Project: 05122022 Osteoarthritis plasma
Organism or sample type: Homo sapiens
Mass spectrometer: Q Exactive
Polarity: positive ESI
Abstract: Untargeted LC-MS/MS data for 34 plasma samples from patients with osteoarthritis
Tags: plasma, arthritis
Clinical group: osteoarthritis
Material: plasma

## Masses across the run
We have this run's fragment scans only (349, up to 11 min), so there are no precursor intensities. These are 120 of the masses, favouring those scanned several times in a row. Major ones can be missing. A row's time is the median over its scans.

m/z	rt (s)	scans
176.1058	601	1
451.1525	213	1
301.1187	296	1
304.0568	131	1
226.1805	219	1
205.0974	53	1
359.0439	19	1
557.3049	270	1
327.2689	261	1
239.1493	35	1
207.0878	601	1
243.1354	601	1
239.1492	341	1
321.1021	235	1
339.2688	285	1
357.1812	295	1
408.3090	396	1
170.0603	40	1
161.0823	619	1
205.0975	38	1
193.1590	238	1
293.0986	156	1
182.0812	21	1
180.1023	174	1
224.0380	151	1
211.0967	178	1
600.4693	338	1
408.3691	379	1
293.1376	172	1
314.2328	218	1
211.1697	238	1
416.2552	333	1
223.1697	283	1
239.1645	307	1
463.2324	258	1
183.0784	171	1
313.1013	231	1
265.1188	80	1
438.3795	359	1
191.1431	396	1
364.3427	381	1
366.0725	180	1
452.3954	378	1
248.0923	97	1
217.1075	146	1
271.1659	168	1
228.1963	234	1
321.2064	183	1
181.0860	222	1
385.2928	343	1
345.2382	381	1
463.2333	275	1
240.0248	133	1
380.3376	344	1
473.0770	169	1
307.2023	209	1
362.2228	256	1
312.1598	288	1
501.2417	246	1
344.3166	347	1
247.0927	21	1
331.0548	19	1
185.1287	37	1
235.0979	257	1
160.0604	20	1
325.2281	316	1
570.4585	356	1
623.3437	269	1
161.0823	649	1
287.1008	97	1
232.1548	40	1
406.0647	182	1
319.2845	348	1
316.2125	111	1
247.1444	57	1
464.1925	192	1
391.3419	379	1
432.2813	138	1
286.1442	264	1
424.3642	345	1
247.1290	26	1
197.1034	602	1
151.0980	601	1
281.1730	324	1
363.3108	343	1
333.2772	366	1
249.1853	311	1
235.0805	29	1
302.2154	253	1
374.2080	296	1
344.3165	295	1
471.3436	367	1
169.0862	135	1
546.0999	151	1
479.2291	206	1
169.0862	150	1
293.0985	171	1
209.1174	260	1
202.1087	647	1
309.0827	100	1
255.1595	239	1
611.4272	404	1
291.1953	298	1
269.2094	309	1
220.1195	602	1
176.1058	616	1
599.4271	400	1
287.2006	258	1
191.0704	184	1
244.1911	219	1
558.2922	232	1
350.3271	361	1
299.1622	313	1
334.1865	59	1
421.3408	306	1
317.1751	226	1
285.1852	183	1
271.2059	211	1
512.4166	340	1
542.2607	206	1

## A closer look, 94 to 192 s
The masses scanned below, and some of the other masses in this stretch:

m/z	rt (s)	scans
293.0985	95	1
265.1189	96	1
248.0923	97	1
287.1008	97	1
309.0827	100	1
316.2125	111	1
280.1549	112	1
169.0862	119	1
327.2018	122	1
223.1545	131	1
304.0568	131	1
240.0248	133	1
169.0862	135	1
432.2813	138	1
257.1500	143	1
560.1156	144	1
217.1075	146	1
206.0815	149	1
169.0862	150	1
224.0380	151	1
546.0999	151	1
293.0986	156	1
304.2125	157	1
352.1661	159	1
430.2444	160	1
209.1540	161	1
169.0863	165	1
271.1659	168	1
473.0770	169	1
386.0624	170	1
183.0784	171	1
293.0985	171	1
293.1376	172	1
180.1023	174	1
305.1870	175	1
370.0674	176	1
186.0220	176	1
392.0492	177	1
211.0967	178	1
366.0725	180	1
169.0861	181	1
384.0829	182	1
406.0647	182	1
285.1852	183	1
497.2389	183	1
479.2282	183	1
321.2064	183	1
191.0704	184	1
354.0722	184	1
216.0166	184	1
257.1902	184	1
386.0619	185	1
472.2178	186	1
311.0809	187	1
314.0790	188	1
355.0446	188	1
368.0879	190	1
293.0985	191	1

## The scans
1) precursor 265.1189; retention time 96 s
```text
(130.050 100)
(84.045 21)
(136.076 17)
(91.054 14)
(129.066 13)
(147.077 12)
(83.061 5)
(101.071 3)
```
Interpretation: Phenylacetylglutamine, C13H16N2O4, [M+H]+, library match (level 2). SMILES OC(Cc1ccccc1)=NC(CCC(=N)O)C(=O)O.
Peak formulas, by exact mass: 147.077 = C5H11N2O3+; 136.076 = C8H10NO+ from *N=C(O)Cc1ccccc1; 130.050 = C5H8NO3+ from *C(CCC(=N)O)C(=O)O; 129.066 = C5H9N2O2+; 101.071 = C4H9N2O+; 91.054 = C7H7+ benzyl/tropylium; 84.045 = C4H6NO+; 83.061 = C4H7N2+

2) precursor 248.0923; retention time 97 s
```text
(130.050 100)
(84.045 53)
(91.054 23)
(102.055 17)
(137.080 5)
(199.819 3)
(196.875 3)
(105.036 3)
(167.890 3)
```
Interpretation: Tentatively N-Phenylacetylglutamic acid, O=C(O)CCC(NC(=O)Cc1ccccc1)C(=O)O or a related isomer (C13H15NO5, [M+H-H2O]+). Confidence 0.61. Class: Carboxylic acids and derivatives.
Peak formulas, by exact mass: 130.050 = C5H8NO3+; 102.055 = C4H8NO2+; 91.054 = C7H7+; 84.045 = C4H6NO+
Structure candidates for C13H15NO5 [M+H-H2O]+, most likely first: 43% N-Phenylacetylglutamic acid, O=C(O)CCC(NC(=O)Cc1ccccc1)C(=O)O; 57% not listed

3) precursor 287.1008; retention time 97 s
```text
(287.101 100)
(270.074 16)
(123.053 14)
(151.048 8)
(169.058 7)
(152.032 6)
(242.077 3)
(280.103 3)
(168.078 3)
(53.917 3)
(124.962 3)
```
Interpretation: Appears at about the same time as scan 1, and the two masses fit one molecule, C13H16N2O4, as [M+H]+ there and [M+Na]+ here. Phenylacetylglutamine, C13H16N2O4, [M+Na]+, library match (level 2). SMILES N=C(O)CCC(N=C(O)Cc1ccccc1)C(=O)O.
Peak formulas, by exact mass: 287.101 = precursor; 270.074 = C13H13NNaO4+; 169.058 = C5H10N2NaO3+; 152.032 = C5H7NNaO3+; 151.048 = C5H8N2NaO2+; 123.053 = C4H8N2NaO+

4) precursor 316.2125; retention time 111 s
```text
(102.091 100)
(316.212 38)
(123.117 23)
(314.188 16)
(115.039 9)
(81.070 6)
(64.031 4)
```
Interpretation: Likely formula C16H29NO5 ([M+H]+, ion C16H30NO5+). Confidence 0.89.
Peak formulas, by exact mass: 316.212 = precursor; 123.117 = C9H15+; 115.039 = C5H7O3+; 102.091 = C5H12NO+; 81.070 = C6H9+
Structure candidates for C16H29NO5 [M+H]+, most likely first: 11% COC(=O)CCC(=O)OCCN1C(C)(C)CC(O)CC1(C)C; 3% CC1(C)CC(OC(=O)CCCC(=O)O)CC(C)(C)N1CCO (in silico); 3% COC(=O)CCC(=O)OC1CC(C)(C)N(CCO)C(C)(C)C1 (in silico); 83% not listed

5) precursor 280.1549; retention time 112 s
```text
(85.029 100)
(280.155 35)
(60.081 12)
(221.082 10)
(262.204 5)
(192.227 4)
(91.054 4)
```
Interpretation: Composition C15H22NO4+; not identified further. Confidence 1.00.
Peak formulas, by exact mass: 280.155 = precursor; 221.082 = C12H13O4+; 91.054 = C7H7+; 85.029 = C4H5O2+; 60.081 = C3H10N+

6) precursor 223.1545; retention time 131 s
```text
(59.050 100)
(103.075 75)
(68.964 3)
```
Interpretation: Likely Tetraglyme, COCCOCCOCCOCCOC (C10H22O5, [M+H]+). Confidence 0.78.
Peak formulas, by exact mass: 103.075 = C5H11O2+ from *CCOCCOC; 59.050 = C3H7O+
Structure candidates for C10H22O5 [M+H]+, most likely first: 78% Tetraglyme, COCCOCCOCCOCCOC; 22% not listed

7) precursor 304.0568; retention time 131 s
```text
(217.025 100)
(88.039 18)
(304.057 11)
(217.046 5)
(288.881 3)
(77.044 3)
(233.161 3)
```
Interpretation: Best ion formula, uncertain: C13H10N3O6+. Confidence 0.75.

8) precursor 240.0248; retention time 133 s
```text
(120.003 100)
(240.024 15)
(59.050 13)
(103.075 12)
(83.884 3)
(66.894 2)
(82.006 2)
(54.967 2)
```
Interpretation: Low-mass fragments fit 103.075 C5H11O2+.

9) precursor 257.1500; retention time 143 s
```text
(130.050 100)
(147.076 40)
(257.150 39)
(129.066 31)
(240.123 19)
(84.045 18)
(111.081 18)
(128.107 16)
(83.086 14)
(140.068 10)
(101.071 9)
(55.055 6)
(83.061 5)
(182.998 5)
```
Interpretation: Likely formula C12H20N2O4 ([M+H]+, ion C12H21N2O4+). Confidence 0.74.
Peak formulas, by exact mass: 257.150 = precursor; 240.123 = C12H18NO4+; 147.076 = C5H11N2O3+; 130.050 = C5H8NO3+; 129.066 = C5H9N2O2+; 128.107 = C7H14NO+; 111.081 = C7H11O+; 101.071 = C4H9N2O+; 84.045 = C4H6NO+; 83.086 = C6H11+; 83.061 = C4H7N2+; 55.055 = C4H7+
Structure candidates for C12H20N2O4 [M+H]+, most likely first: 17% N(2)-[(2E)-3-methylhex-2-enoyl]-glutamine, CCCC(C)=CC(=O)NC(CCC(N)=O)C(=O)O; 6% 5-amino-2-(hept-2-enoylamino)-5-oxopentanoic acid, CCCCC=CC(=O)NC(CCC(N)=O)C(=O)O (in silico); 77% not listed

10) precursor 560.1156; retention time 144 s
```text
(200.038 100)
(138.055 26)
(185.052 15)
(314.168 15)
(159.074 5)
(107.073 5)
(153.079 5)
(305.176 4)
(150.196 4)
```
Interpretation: Likely formula C22H23F2N3O10S ([M+H]+, ion C22H24F2N3O10S+). Confidence 0.74.
Peak formulas, by exact mass: 200.038 = C8H10NO3S+
Structure candidates for C22H23F2N3O10S [M+H]+, most likely first: 17% COc1ccnc(CS(=O)c2nc3ccc(OC(F)F)cc3n2C2OC(C(=O)O)C(O)C(O)C2O)c1OC (in silico); 83% not listed

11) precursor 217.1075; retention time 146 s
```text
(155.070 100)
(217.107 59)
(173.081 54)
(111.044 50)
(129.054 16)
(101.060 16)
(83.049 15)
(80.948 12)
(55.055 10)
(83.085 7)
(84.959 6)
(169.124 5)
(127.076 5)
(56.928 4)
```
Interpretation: Likely formula C10H16O5 ([M+H]+, ion C10H17O5+). Confidence 0.80.
Peak formulas, by exact mass: 217.107 = precursor; 173.081 = C8H13O4+; 155.070 = C8H11O3+; 129.054 = C6H9O3+; 127.076 = C7H11O2+; 111.044 = C6H7O2+; 101.060 = C5H9O2+; 83.085 = C6H11+; 83.049 = C5H7O+; 55.055 = C4H7+

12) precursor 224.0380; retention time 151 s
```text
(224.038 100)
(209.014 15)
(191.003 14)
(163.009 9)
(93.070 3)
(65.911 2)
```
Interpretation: Likely formula C10H9NO3S ([M+H]+, ion C10H10NO3S+). Confidence 0.85.
Peak formulas, by exact mass: 224.038 = precursor; 209.014 = C9H7NO3S+•; 191.003 = C9H5NO2S+•; 163.009 = C8H5NOS+•; 93.070 = C7H9+

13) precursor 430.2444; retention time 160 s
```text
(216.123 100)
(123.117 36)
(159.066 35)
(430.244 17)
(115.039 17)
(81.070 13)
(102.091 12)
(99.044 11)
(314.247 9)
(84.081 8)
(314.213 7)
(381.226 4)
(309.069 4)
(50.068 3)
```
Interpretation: Composition C21H36NO8+; not identified further. Confidence 0.99.
Peak formulas, by exact mass: 430.244 = precursor; 314.213 = C20H28NO2+; 216.123 = C10H18NO4+; 159.066 = C7H11O4+; 123.117 = C9H15+; 115.039 = C5H7O3+; 102.091 = C5H12NO+; 99.044 = C5H7O2+; 84.081 = C5H10N+; 81.070 = C6H9+

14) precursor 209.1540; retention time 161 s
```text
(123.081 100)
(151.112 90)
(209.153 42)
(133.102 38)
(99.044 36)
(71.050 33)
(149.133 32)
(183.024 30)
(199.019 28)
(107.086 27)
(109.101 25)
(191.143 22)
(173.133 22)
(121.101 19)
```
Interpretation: Composition C13H21O2+; not identified further. Confidence 1.00.
Peak formulas, by exact mass: 209.153 = precursor; 191.143 = C13H19O+; 173.133 = C13H17+; 151.112 = C10H15O+; 149.133 = C11H17+; 133.102 = C10H13+; 123.081 = C8H11O+; 121.101 = C9H13+; 109.101 = C8H13+; 107.086 = C8H11+; 99.044 = C5H7O2+; 71.050 = C4H7O+

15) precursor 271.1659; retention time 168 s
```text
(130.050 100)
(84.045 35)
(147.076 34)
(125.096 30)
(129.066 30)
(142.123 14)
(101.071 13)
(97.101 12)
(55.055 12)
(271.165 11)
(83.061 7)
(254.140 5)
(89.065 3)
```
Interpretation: Likely formula C13H22N2O4 ([M+H]+, ion C13H23N2O4+). Confidence 0.92.
Peak formulas, by exact mass: 271.165 = precursor; 147.076 = C5H11N2O3+; 142.123 = C8H16NO+; 130.050 = C5H8NO3+; 129.066 = C5H9N2O2+; 125.096 = C8H13O+; 101.071 = C4H9N2O+; 97.101 = C7H13+; 84.045 = C4H6NO+; 83.061 = C4H7N2+; 55.055 = C4H7+

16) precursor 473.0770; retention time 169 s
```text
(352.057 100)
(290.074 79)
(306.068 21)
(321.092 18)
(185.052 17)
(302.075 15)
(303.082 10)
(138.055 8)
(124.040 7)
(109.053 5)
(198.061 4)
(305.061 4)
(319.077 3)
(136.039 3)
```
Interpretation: Low-mass fragments fit 138.055 C7H8NO2+, 124.040 C6H6NO2+.

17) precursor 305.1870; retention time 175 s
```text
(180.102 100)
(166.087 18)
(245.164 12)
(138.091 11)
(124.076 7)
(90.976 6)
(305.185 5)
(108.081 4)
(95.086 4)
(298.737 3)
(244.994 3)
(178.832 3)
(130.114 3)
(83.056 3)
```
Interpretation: Composition C17H25N2O3+; not identified further. Confidence 0.98.
Peak formulas, by exact mass: 305.185 = precursor; 245.164 = C15H21N2O+; 180.102 = C10H14NO2+; 166.087 = C9H12NO2+; 138.091 = C8H12NO+; 124.076 = C7H10NO+; 108.081 = C7H10N+

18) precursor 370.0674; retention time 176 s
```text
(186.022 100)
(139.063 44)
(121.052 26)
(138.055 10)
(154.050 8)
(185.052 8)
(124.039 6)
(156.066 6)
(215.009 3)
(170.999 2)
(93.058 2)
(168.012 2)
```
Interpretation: Tentatively COc1c(CS(=O)c2nc3ccc(OC(F)F)cc3[nH]2)[nH]ccc1=O (C15H13F2N3O4S, [M+H]+). Confidence 0.62.
Peak formulas, by exact mass: 186.022 = C7H8NO3S+; 139.063 = C7H9NO2+•; 138.055 = C7H8NO2+; 124.039 = C6H6NO2+; 121.052 = C7H7NO+•
Structure candidates for C15H13F2N3O4S [M+H]+, most likely first: 62% COc1c(CS(=O)c2nc3ccc(OC(F)F)cc3[nH]2)[nH]ccc1=O; 4% COc1ccnc(CS(=O)c2nc3ccc(OC(F)F)cc3[nH]2)c1O (in silico); 34% not listed

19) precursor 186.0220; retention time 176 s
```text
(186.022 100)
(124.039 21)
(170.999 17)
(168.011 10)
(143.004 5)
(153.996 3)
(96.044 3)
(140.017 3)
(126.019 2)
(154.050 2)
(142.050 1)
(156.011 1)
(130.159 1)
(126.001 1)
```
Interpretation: Composition C7H8NO3S+; not identified further. Confidence 0.99.
Peak formulas, by exact mass: 186.022 = precursor; 170.999 = C6H5NO3S+•; 168.011 = C7H6NO2S+; 156.011 = C6H6NO2S+; 154.050 = C7H8NO3+; 153.996 = C6H4NO2S+; 143.004 = C5H5NO2S+•; 142.050 = C6H8NO3+; 140.017 = C6H6NOS+; 126.019 = C5H4NO3+; 126.001 = C5H4NOS+; 124.039 = C6H6NO2+; 96.044 = C5H6NO+

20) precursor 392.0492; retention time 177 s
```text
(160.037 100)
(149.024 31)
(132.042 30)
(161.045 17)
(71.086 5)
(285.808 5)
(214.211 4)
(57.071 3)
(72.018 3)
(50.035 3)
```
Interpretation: Comes out with scan 18, and the two masses fit one molecule, C15H13F2N3O4S, as [M+H]+ there and [M+Na]+ here. From this scan alone: Low-mass fragments fit 161.045 C6H9O5+. Tentative formulas, best first: C12H15N3O10P+, score 0.21.

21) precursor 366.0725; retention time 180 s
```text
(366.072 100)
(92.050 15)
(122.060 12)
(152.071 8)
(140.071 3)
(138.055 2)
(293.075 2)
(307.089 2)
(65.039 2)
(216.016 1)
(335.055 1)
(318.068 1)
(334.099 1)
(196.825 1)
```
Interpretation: Composition C16H14F2N3O3S+; not identified further. Confidence 1.00.
Peak formulas, by exact mass: 366.072 = precursor; 334.099 = C16H14F2N3O3+; 318.068 = C15H10F2N3O3+; 307.089 = C15H13F2N2O3+; 293.075 = C14H14FN2O2S+; 152.071 = C8H10NO2+; 140.071 = C7H10NO2+; 122.060 = C7H8NO+; 92.050 = C6H6N+

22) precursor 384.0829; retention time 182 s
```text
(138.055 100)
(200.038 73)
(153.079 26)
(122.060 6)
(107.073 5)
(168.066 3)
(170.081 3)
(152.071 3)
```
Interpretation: [M+H]+ of Pantoprazole (C16H15F2N3O4S); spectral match. COc1ccnc(CS(=O)c2nc3ccc(OC(F)F)cc3[nH]2)c1OC.
Peak formulas, by exact mass: 200.038 = C8H10NO3S+ from *S(=O)Cc1nccc(OC)c1OC; 153.079 = C8H11NO2+•; 152.071 = C8H10NO2+ from *Cc1nccc(OC)c1OC; 138.055 = C7H8NO2+ from *c1nccc(OC)c1OC; 122.060 = C7H8NO+

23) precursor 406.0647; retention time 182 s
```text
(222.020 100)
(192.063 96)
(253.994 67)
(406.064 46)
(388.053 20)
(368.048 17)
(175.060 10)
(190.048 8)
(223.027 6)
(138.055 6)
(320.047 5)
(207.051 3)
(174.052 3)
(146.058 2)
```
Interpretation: Comes out with scan 22, and the two masses fit one molecule, C16H15F2N3O4S, as [M+H]+ there and [M+Na]+ here. Pantoprazole, C16H15F2N3O4S, [M+Na]+, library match (level 2). SMILES COc1ccnc(CS(=O)c2nc3ccc(OC(F)F)cc3[nH]2)c1OC.
Peak formulas, by exact mass: 406.064 = precursor; 388.053 = C16H13F2N3NaO3S+; 253.994 = C8H5F2N2NaO2S+•; 175.060 = C8H10NNaO2+•; 174.052 = C8H9NNaO2+; 146.058 = C7H9NNaO+; 138.055 = C7H8NO2+ from *c1nccc(OC)c1OC

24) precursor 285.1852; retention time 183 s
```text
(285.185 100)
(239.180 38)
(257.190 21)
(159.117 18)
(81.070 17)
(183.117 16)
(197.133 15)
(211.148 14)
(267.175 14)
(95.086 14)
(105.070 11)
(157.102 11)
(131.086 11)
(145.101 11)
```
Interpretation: Composition C19H25O2+; not identified further. Confidence 1.00.
Peak formulas, by exact mass: 285.185 = precursor; 267.175 = C19H23O+; 257.190 = C18H25O+; 239.180 = C18H23+; 211.148 = C16H19+; 197.133 = C15H17+; 183.117 = C14H15+; 159.117 = C12H15+; 157.102 = C12H13+; 145.101 = C11H13+; 131.086 = C10H11+; 105.070 = C8H9+; 95.086 = C7H11+; 81.070 = C6H9+

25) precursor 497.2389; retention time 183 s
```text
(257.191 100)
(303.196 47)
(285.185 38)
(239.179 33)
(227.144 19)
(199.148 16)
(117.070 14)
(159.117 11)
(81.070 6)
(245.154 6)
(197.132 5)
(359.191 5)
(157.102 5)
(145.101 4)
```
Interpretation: Likely formula C25H36O10 ([M+H]+, ion C25H37O10+). Confidence 0.85.
Peak formulas, by exact mass: 359.191 = C14H31O10+; 303.196 = C19H27O3+; 285.185 = C19H25O2+; 257.191 = C18H25O+; 245.154 = C16H21O2+; 239.179 = C18H23+; 227.144 = C16H19O+; 199.148 = C15H19+; 197.132 = C15H17+; 159.117 = C12H15+; 157.102 = C12H13+; 145.101 = C11H13+; 117.070 = C9H9+; 81.070 = C6H9+

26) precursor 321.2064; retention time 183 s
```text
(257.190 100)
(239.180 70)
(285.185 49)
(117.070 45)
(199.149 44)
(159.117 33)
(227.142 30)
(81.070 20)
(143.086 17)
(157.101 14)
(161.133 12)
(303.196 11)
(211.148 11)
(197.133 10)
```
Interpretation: Likely formula C19H28O4 ([M+H]+, ion C19H29O4+). Confidence 0.92.
Peak formulas, by exact mass: 303.196 = C19H27O3+; 285.185 = C19H25O2+; 257.190 = C18H25O+; 239.180 = C18H23+; 227.142 = C16H19O+; 211.148 = C16H19+; 199.149 = C15H19+; 161.133 = C12H17+; 159.117 = C12H15+; 157.101 = C12H13+; 143.086 = C11H11+; 117.070 = C9H9+; 81.070 = C6H9+

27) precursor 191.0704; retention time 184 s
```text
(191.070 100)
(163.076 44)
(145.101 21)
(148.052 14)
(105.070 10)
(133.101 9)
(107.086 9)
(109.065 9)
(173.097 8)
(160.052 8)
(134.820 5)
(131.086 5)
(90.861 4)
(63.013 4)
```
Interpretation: Tentatively 3,4-Dimethoxycinnamic acid, COc1ccc(C=CC(=O)O)cc1OC (C11H12O4, [M+H-H2O]+). The call may need more than this one scan. Confidence 0.68.
Peak formulas, by exact mass: 191.070 = precursor; 163.076 = C10H11O2+; 160.052 = C10H8O2+•; 148.052 = C9H8O2+•; 109.065 = C7H9O+; 107.086 = C8H11+; 105.070 = C8H9+
Structure candidates for C11H12O4 [M+H-H2O]+, most likely first: 68% 3,4-Dimethoxycinnamic acid, COc1ccc(C=CC(=O)O)cc1OC; 32% not listed

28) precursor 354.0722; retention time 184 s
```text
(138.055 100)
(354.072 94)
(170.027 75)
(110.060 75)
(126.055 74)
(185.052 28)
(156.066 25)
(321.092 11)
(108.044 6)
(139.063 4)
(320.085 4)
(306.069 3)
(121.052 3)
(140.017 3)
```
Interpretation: Neutral formula C15H13F2N3O3S ([M+H]+); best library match 4'-O-Demethyl pantoprazole sulfide, SMILES n1c(SCc2[nH]ccc(=O)c2OC)[nH]c2cc(OC(F)F)ccc12.
Peak formulas, by exact mass: 354.072 = precursor; 321.092 = C15H13F2N3O3+•; 320.085 = C15H12F2N3O3+; 306.069 = C14H10F2N3O3+; 185.052 = C8H7F2N2O+ from *c1nc2ccc(OC(F)F)cc2[nH]1; 170.027 = C7H8NO2S+ from *SCc1[nH]ccc(=O)c1OC; 140.017 = C6H6NOS+; 138.055 = C7H8NO2+ from *Cc1[nH]ccc(=O)c1OC; 126.055 = C6H8NO2+ from *c1[nH]ccc(=O)c1OC; 110.060 = C6H8NO+; 108.044 = C6H6NO+

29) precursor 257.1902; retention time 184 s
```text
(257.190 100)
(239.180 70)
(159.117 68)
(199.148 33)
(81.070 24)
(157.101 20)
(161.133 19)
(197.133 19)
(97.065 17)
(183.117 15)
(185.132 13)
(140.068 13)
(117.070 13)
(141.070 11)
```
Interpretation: Composition C18H25O+; not identified further. Confidence 1.00.
Peak formulas, by exact mass: 257.190 = precursor; 239.180 = C18H23+; 199.148 = C15H19+; 197.133 = C15H17+; 185.132 = C14H17+; 183.117 = C14H15+; 161.133 = C12H17+; 159.117 = C12H15+; 157.101 = C12H13+; 141.070 = C11H9+; 117.070 = C9H9+; 97.065 = C6H9O+; 81.070 = C6H9+

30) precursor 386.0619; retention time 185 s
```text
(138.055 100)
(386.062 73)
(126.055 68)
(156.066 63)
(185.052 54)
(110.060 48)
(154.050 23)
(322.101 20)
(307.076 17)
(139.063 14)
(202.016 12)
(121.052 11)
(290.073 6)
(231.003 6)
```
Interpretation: Likely formula C15H13F2N3O5S ([M+H]+, ion C15H14F2N3O5S+). Confidence 0.95.
Peak formulas, by exact mass: 386.062 = precursor; 322.101 = C15H14F2N3O3+; 307.076 = C14H11F2N3O3+•; 185.052 = C8H7F2N2O+; 139.063 = C7H9NO2+•; 138.055 = C7H8NO2+; 126.055 = C6H8NO2+; 121.052 = C7H7NO+•; 110.060 = C6H8NO+
Structure candidates for C15H13F2N3O5S [M+H]+, most likely first: 18% COc1c(CS(=O)(=O)c2nc3ccc(OC(F)F)cc3[nH]2)[nH]ccc1=O (in silico); 82% not listed

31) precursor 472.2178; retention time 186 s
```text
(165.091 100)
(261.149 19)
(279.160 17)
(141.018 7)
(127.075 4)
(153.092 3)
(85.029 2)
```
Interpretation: [M+NH4]+ of C22H30O10; probably alpha-CEHC glucuronide, Cc1c(C)c2c(c(C)c1OC1OC(C(=O)O)C(O)C(O)C1O)CCC(C)(CCC(=O)O)O2 or a near isomer. Confidence 0.86.
Peak formulas, by exact mass: 279.160 = C16H23O4+; 261.149 = C16H21O3+; 165.091 = C10H13O2+; 141.018 = C6H5O4+; 127.075 = C7H11O2+
Structure candidates for C22H30O10 [M+NH4]+, most likely first: 36% alpha-CEHC glucuronide, Cc1c(C)c2c(c(C)c1OC1OC(C(=O)O)C(O)C(O)C1O)CCC(C)(CCC(=O)O)O2; 64% not listed

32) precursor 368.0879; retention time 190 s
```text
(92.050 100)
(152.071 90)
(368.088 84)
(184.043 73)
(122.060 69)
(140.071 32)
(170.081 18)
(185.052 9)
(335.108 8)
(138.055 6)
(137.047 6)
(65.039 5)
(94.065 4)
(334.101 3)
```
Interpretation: [M+H]+, C16H15F2N3O3S, COc1ccnc(CSc2nc3cc(OC(F)F)ccc3[nH]2)c1OC, Pantoprazole sulfide [level 2].
Peak formulas, by exact mass: 368.088 = precursor; 334.101 = C16H14F2N3O3+; 185.052 = C8H7F2N2O+ from *c1nc2cc(OC(F)F)ccc2[nH]1; 184.043 = C8H10NO2S+ from *SCc1nccc(OC)c1OC; 152.071 = C8H10NO2+ from *Cc1nccc(OC)c1OC; 138.055 = C7H8NO2+ from *c1nccc(OC)c1OC; 122.060 = C7H8NO+; 94.065 = C6H8N+; 92.050 = C6H6N+

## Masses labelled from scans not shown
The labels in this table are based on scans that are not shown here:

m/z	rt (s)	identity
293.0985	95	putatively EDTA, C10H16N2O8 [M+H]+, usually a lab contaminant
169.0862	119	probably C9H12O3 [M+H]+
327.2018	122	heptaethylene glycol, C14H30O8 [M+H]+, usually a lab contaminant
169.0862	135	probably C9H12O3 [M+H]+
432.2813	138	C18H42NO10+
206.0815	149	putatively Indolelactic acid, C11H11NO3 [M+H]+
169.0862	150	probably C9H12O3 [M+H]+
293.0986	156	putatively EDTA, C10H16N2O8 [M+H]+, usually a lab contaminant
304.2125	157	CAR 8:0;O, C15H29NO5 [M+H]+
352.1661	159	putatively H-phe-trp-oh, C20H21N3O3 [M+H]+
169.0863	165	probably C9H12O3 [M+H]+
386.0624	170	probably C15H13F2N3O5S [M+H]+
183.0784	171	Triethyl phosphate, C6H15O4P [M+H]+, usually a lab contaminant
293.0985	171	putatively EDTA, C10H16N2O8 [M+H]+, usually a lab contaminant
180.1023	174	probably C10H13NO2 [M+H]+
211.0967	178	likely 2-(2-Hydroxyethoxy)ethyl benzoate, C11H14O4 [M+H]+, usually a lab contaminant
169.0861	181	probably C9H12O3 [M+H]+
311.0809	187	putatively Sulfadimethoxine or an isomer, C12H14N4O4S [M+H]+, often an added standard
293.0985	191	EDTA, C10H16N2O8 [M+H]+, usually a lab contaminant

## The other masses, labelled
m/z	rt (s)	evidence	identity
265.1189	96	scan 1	putatively Phenylacetylglutamine, C13H16N2O4 [M+H]+
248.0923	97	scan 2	tentatively N-Phenylacetylglutamic acid or an isomer, C13H15NO5 [M+H-H2O]+
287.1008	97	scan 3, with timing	probably [M+Na]+ of the molecule that gives 265.1189 (putatively Phenylacetylglutamine)
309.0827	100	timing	probably [M+2Na-H]+ of the molecule that gives 265.1189 (putatively Phenylacetylglutamine)
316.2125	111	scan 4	probably C16H29NO5 [M+H]+
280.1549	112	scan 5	C15H22NO4+
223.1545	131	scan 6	likely Tetraglyme, C10H22O5 [M+H]+, usually a lab contaminant
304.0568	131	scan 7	tentatively C13H10N3O6+
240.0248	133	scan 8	unknown
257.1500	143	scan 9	probably C12H20N2O4 [M+H]+
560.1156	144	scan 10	probably C22H23F2N3O10S [M+H]+
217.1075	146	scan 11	probably C10H16O5 [M+H]+
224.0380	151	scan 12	probably C10H9NO3S [M+H]+
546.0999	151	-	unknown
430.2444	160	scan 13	C21H36NO8+
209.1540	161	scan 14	C13H21O2+
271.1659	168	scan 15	probably C13H22N2O4 [M+H]+
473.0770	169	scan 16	unknown
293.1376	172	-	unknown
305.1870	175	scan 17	C17H25N2O3+
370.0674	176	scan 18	tentatively COc1c(CS(=O)c2nc3ccc(OC(F)F)cc3[nH]2)[nH]ccc1=O, C15H13F2N3O4S [M+H]+
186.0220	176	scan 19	C7H8NO3S+
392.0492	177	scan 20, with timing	probably [M+Na]+ of the molecule that gives 370.0674 (C15H13F2N3O4S)
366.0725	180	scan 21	C16H14F2N3O3S+
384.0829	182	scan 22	putatively Pantoprazole, C16H15F2N3O4S [M+H]+
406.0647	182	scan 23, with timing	probably [M+Na]+ of the molecule that gives 384.0829 (putatively Pantoprazole)
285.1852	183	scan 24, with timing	probably [M+H-2H2O]+ of the molecule that gives 321.2064 (C19H28O4)
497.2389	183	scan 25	probably C25H36O10 [M+H]+
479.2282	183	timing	probably [M+H-H2O]+ of the molecule that gives 497.2389 (C25H36O10)
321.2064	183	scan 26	probably C19H28O4 [M+H]+
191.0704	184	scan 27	tentatively 3,4-Dimethoxycinnamic acid, C11H12O4 [M+H-H2O]+
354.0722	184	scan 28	putatively 4'-O-Demethyl pantoprazole sulfide, C15H13F2N3O3S [M+H]+
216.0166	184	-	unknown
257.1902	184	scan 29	C18H25O+
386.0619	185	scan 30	probably C15H13F2N3O5S [M+H]+
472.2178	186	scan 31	likely alpha-CEHC glucuronide or an isomer, C22H30O10 [M+NH4]+
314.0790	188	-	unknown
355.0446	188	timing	probably [M+2Na-H]+ of the molecule that gives 311.0809 (putatively Sulfadimethoxine or an isomer), often an added standard
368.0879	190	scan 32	putatively Pantoprazole sulfide, C16H15F2N3O3S [M+H]+

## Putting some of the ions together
- At 96 s, 3 masses probably come from one molecule, putatively Phenylacetylglutamine (C13H16N2O4): 265.1189 [M+H]+, 287.1008 [M+Na]+ and 309.0827 [M+2Na-H]+.
- At 176 s, 2 masses probably come from one molecule, tentatively COc1c(CS(=O)c2nc3ccc(OC(F)F)cc3[nH]2)[nH]ccc1=O (C15H13F2N3O4S): 370.0674 [M+H]+ and 392.0492 [M+Na]+.
- At 182 s, 2 masses probably come from one molecule, putatively Pantoprazole (C16H15F2N3O4S): 384.0829 [M+H]+ and 406.0647 [M+Na]+.
- At 183 s, 2 masses probably come from one molecule, C25H36O10: 497.2389 [M+H]+ and 479.2282 [M+H-H2O]+.
- At 183 s, 2 masses probably come from one molecule, C19H28O4: 321.2064 [M+H]+ and 285.1852 [M+H-2H2O]+.
- At 187 s, 2 masses probably come from one molecule, putatively Sulfadimethoxine or an isomer (C12H14N4O4S), often an added standard: 311.0809 [M+H]+ and 355.0446 [M+2Na-H]+.